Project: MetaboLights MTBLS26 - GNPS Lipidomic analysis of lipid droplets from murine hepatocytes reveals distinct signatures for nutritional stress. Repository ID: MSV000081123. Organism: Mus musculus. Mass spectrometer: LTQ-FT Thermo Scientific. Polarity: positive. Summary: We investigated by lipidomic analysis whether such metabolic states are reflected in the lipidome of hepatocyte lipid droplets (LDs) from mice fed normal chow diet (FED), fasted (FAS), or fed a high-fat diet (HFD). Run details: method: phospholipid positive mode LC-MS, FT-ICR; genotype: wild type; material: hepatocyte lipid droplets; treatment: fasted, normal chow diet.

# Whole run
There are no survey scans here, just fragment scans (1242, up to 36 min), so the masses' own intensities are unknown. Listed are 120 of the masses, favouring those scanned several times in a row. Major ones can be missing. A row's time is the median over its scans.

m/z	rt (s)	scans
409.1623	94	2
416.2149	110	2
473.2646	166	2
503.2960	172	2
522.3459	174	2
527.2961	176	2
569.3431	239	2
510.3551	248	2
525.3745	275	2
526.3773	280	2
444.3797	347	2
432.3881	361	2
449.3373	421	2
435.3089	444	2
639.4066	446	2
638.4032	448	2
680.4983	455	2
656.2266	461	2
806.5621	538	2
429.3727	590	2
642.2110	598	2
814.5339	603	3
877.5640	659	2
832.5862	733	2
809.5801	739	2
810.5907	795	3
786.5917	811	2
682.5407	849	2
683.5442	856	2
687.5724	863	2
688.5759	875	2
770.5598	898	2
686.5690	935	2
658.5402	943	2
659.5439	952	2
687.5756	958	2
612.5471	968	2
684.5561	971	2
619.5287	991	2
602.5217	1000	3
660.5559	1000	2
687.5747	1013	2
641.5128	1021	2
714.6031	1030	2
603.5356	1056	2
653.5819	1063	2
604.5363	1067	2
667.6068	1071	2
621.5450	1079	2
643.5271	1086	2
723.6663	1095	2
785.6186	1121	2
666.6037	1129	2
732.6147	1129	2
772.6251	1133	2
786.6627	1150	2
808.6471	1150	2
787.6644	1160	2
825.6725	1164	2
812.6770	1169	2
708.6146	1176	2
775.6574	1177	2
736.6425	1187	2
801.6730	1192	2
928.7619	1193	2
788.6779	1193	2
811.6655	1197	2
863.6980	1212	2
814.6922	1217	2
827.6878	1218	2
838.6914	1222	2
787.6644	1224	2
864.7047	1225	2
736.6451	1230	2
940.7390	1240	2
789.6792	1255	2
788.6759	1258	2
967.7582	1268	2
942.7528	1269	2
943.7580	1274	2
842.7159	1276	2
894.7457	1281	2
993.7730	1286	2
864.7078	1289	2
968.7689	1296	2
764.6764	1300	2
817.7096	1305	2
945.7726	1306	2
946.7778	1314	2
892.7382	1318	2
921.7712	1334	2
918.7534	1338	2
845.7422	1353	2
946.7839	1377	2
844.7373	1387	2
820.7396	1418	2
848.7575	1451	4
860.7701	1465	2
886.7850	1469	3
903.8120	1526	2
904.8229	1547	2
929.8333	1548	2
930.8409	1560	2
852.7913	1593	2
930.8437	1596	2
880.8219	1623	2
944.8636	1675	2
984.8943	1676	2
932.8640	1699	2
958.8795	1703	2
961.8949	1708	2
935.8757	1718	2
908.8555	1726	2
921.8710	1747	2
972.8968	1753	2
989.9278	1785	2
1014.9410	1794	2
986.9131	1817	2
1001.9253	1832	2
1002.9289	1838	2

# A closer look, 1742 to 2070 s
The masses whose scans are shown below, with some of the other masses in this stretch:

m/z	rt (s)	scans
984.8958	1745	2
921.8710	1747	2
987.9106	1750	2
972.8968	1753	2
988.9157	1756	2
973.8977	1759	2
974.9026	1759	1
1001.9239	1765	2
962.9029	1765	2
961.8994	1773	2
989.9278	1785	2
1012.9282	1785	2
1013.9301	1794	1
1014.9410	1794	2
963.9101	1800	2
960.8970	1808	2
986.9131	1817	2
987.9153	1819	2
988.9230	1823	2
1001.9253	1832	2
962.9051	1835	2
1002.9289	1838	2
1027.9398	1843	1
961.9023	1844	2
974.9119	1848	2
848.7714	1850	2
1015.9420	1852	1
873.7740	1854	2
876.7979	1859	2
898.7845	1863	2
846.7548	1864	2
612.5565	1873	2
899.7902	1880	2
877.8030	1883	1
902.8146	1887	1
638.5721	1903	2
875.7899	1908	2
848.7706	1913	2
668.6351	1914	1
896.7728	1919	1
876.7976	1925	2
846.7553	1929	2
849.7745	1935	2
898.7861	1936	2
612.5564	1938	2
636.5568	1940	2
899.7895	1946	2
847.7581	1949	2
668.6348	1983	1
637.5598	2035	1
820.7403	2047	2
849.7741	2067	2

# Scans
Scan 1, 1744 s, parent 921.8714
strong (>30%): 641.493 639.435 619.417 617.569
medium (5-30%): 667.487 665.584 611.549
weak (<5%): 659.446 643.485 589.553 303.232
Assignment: Ion formula probably C58H114NO6+. What was isolated is the M+1 isotope of that ion.

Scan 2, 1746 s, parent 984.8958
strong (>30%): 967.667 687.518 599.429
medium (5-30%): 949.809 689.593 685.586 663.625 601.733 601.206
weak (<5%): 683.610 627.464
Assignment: Ion formula probably C63H118NO6+. Some main peaks are unassigned, so the spectrum may be mixed.

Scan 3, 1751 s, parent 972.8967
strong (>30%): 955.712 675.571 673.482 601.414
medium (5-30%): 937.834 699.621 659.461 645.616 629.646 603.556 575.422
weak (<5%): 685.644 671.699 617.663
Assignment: Ion formula probably C62H118NO6+. Some main peaks are unassigned, so the spectrum may be mixed.

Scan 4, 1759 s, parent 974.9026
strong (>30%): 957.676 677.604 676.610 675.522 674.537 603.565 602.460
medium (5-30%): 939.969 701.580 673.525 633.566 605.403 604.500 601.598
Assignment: Ion formula probably C62H118NO6+. What was isolated is the M+2 isotope of that ion.

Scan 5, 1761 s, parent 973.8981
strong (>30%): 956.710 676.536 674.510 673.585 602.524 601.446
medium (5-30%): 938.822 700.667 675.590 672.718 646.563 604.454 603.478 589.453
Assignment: Ion formula probably C62H118NO6+. What was isolated is the M+1 isotope of that ion.

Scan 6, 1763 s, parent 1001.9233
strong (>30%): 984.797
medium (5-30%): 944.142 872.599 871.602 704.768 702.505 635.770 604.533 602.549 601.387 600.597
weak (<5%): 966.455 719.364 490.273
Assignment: Ion formula probably C63H121N2O6+. Another ion of the same compound would help confirm this. Some main peaks are unassigned, so the spectrum may be mixed.

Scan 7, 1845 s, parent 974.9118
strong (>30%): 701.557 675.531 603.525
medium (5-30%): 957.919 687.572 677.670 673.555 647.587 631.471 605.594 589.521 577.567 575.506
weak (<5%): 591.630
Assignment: Composition C62H120NO6+; not identified further. Some main peaks are unassigned, so the spectrum may be mixed.

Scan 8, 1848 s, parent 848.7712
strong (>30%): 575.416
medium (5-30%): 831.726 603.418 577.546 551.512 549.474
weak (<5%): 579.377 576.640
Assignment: Ion formula probably C53H102NO6+. Some main peaks are unassigned, so the spectrum may be mixed.

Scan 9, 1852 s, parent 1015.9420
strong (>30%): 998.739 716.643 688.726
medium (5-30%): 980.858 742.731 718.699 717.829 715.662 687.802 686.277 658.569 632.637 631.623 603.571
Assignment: Ion formula probably C64H123N2O6+. Another ion of the same compound would help confirm this. (p = 0.66).
Peaks:
- 742.731 C46H96NO5+
- 688.726 C47H94NO+
- 632.637 C42H82NO2+

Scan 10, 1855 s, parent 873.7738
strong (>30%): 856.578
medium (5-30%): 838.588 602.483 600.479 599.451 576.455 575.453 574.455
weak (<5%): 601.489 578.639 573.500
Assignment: Ion formula probably C55H102NO6+. What was isolated is the M+1 isotope of that ion.

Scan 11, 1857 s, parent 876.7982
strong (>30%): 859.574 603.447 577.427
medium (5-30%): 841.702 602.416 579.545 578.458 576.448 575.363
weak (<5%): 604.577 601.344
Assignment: Ion formula probably C55H106NO6+. A better scan would help confirm this. Some main peaks are unassigned, so the spectrum may be mixed.

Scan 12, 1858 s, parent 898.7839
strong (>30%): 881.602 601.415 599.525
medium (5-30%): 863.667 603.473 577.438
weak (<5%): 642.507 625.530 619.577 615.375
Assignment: Ion formula probably C57H104NO6+. A better scan would help confirm this. Some main peaks are unassigned, so the spectrum may be mixed.

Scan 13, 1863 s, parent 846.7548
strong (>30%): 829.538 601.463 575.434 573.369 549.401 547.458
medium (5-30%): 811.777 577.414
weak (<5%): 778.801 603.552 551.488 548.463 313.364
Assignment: Ion formula probably C53H100NO6+. A better scan would help confirm this. Some main peaks are unassigned, so the spectrum may be mixed.

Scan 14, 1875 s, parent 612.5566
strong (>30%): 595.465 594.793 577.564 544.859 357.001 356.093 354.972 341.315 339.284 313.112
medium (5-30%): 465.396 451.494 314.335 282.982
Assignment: Ion formula probably C37H74NO5+. Some main peaks are unassigned, so the spectrum may be mixed.

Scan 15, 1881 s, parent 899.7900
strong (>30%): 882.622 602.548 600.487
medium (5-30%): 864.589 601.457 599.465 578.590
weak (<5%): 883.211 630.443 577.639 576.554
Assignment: Ion formula probably C57H104NO6+. What was isolated is the M+1 isotope of that ion.

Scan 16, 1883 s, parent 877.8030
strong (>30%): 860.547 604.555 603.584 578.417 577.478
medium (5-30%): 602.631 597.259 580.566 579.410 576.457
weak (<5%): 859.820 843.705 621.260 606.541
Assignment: Ion formula probably C55H106NO6+. What was isolated is the M+1 isotope of that ion.

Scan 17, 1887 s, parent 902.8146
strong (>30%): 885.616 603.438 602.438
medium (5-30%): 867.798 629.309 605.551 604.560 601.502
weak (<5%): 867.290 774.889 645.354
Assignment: Ion formula probably C57H108NO6+. A better scan would help confirm this. Some main peaks are unassigned, so the spectrum may be mixed.

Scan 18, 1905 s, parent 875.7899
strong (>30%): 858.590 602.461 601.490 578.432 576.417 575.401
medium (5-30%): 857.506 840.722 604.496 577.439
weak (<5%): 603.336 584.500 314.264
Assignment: Ion formula probably C55H104NO6+. What was isolated is the M+1 isotope of that ion.

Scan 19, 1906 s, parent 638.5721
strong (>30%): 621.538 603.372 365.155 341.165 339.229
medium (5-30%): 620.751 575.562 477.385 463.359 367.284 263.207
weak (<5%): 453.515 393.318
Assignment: Ion formula probably C39H76NO5+. A better scan would help confirm this.

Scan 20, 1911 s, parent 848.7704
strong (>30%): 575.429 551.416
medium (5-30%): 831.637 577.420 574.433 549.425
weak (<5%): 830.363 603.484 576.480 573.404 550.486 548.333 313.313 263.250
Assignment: Ion formula probably C53H102NO6+. Some main peaks are unassigned, so the spectrum may be mixed.

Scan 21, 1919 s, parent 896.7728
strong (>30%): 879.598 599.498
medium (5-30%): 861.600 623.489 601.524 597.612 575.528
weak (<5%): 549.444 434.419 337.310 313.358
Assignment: Composition C57H102NO6+; not identified further. Some main peaks are unassigned, so the spectrum may be mixed.

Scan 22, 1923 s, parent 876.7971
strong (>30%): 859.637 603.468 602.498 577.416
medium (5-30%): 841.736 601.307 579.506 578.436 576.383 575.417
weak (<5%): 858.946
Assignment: Ion formula probably C55H106NO6+. Some main peaks are unassigned, so the spectrum may be mixed.

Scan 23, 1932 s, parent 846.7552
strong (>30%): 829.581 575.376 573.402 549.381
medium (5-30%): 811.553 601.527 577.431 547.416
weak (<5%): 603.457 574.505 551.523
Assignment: Ion formula probably C53H100NO6+. Some main peaks are unassigned, so the spectrum may be mixed.

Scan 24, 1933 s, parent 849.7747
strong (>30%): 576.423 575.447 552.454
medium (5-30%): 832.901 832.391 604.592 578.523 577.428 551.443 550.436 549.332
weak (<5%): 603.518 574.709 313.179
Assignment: Ion formula probably C53H102NO6+. What was isolated is the M+1 isotope of that ion.

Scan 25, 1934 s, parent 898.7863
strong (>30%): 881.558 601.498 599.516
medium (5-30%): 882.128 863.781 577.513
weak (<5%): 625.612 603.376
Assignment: Ion formula probably C57H104NO6+. A better scan would help confirm this. Some main peaks are unassigned, so the spectrum may be mixed.

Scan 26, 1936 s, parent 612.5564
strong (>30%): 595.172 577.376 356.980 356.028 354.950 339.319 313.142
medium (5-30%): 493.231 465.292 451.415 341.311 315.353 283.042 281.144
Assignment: Ion formula probably C37H74NO5+. Some main peaks are unassigned, so the spectrum may be mixed.

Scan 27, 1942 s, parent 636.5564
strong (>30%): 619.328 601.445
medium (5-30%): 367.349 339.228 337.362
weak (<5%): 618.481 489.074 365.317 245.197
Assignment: Ion formula probably C39H74NO5+. A better scan would help confirm this. Some main peaks are unassigned, so the spectrum may be mixed.

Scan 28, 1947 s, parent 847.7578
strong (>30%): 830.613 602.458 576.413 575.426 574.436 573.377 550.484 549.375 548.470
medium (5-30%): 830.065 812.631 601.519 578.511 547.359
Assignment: Ion formula probably C53H100NO6+. What was isolated is the M+1 isotope of that ion.

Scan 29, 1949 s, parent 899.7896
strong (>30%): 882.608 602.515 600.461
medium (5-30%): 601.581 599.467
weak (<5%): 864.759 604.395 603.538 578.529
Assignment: Ion formula probably C57H104NO6+. What was isolated is the M+1 isotope of that ion.

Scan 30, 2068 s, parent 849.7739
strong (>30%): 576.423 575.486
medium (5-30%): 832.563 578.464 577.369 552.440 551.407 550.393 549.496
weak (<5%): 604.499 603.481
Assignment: Ion formula probably C53H102NO6+. What was isolated is the M+1 isotope of that ion.

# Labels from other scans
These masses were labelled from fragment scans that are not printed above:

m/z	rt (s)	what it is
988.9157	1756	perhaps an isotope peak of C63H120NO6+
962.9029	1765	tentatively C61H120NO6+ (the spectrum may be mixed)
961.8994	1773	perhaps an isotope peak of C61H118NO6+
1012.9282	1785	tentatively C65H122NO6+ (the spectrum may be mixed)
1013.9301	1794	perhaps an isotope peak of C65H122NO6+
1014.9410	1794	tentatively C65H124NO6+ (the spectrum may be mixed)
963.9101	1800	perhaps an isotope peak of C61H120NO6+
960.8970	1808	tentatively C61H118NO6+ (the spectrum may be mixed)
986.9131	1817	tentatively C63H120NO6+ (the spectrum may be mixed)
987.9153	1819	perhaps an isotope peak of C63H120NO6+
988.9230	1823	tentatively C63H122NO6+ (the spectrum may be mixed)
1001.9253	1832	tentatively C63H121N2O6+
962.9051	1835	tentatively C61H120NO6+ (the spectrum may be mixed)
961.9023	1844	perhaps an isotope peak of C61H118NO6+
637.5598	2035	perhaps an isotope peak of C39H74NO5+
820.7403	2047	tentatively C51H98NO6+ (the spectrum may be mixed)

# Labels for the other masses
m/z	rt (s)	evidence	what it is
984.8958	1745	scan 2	tentatively C63H118NO6+ (the spectrum may be mixed)
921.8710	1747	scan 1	perhaps an isotope peak of C58H114NO6+
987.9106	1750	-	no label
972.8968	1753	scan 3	tentatively C62H118NO6+ (the spectrum may be mixed)
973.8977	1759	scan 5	perhaps an isotope peak of C62H118NO6+
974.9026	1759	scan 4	perhaps an isotope peak of C62H118NO6+
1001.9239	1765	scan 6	tentatively C63H121N2O6+ (the spectrum may be mixed)
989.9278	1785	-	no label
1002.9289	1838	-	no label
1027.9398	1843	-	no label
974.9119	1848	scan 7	probably C62H120NO6+ (the spectrum may be mixed)
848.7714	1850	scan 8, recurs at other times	tentatively C53H102NO6+ (the spectrum may be mixed) (perhaps background, or a peak's tail)
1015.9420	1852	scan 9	tentatively C64H123N2O6+
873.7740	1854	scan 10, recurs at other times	perhaps an isotope peak of C55H102NO6+ (perhaps background, or a peak's tail)
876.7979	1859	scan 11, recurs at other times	tentatively C55H106NO6+ (the spectrum may be mixed) (perhaps background, or a peak's tail)
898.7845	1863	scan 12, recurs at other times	tentatively C57H104NO6+ (the spectrum may be mixed) (perhaps background, or a peak's tail)
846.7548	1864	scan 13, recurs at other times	tentatively C53H100NO6+ (the spectrum may be mixed) (perhaps background, or a peak's tail)
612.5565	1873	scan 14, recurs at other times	tentatively C37H74NO5+ (the spectrum may be mixed) (perhaps background, or a peak's tail)
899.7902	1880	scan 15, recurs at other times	perhaps an isotope peak of C57H104NO6+ (perhaps background, or a peak's tail)
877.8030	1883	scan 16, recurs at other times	perhaps an isotope peak of C55H106NO6+ (perhaps background, or a peak's tail)
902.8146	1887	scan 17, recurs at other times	tentatively C57H108NO6+ (the spectrum may be mixed) (perhaps background, or a peak's tail)
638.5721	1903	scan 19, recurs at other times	tentatively C39H76NO5+ (perhaps background, or a peak's tail)
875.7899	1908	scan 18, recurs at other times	perhaps an isotope peak of C55H104NO6+ (perhaps background, or a peak's tail)
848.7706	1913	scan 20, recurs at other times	tentatively C53H102NO6+ (the spectrum may be mixed) (perhaps background, or a peak's tail)
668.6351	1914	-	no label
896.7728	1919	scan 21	probably C57H102NO6+ (the spectrum may be mixed)
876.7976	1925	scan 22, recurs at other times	tentatively C55H106NO6+ (the spectrum may be mixed) (perhaps background, or a peak's tail)
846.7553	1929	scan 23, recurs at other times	tentatively C53H100NO6+ (the spectrum may be mixed) (perhaps background, or a peak's tail)
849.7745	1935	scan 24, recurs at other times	perhaps an isotope peak of C53H102NO6+ (perhaps background, or a peak's tail)
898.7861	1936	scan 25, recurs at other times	tentatively C57H104NO6+ (the spectrum may be mixed) (perhaps background, or a peak's tail)
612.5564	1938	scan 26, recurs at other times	tentatively C37H74NO5+ (the spectrum may be mixed) (perhaps background, or a peak's tail)
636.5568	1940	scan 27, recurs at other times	tentatively C39H74NO5+ (the spectrum may be mixed) (perhaps background, or a peak's tail)
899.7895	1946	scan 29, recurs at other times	perhaps an isotope peak of C57H104NO6+ (perhaps background, or a peak's tail)
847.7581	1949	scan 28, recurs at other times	perhaps an isotope peak of C53H100NO6+ (perhaps background, or a peak's tail)
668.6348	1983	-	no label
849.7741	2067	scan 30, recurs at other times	perhaps an isotope peak of C53H102NO6+ (perhaps background, or a peak's tail)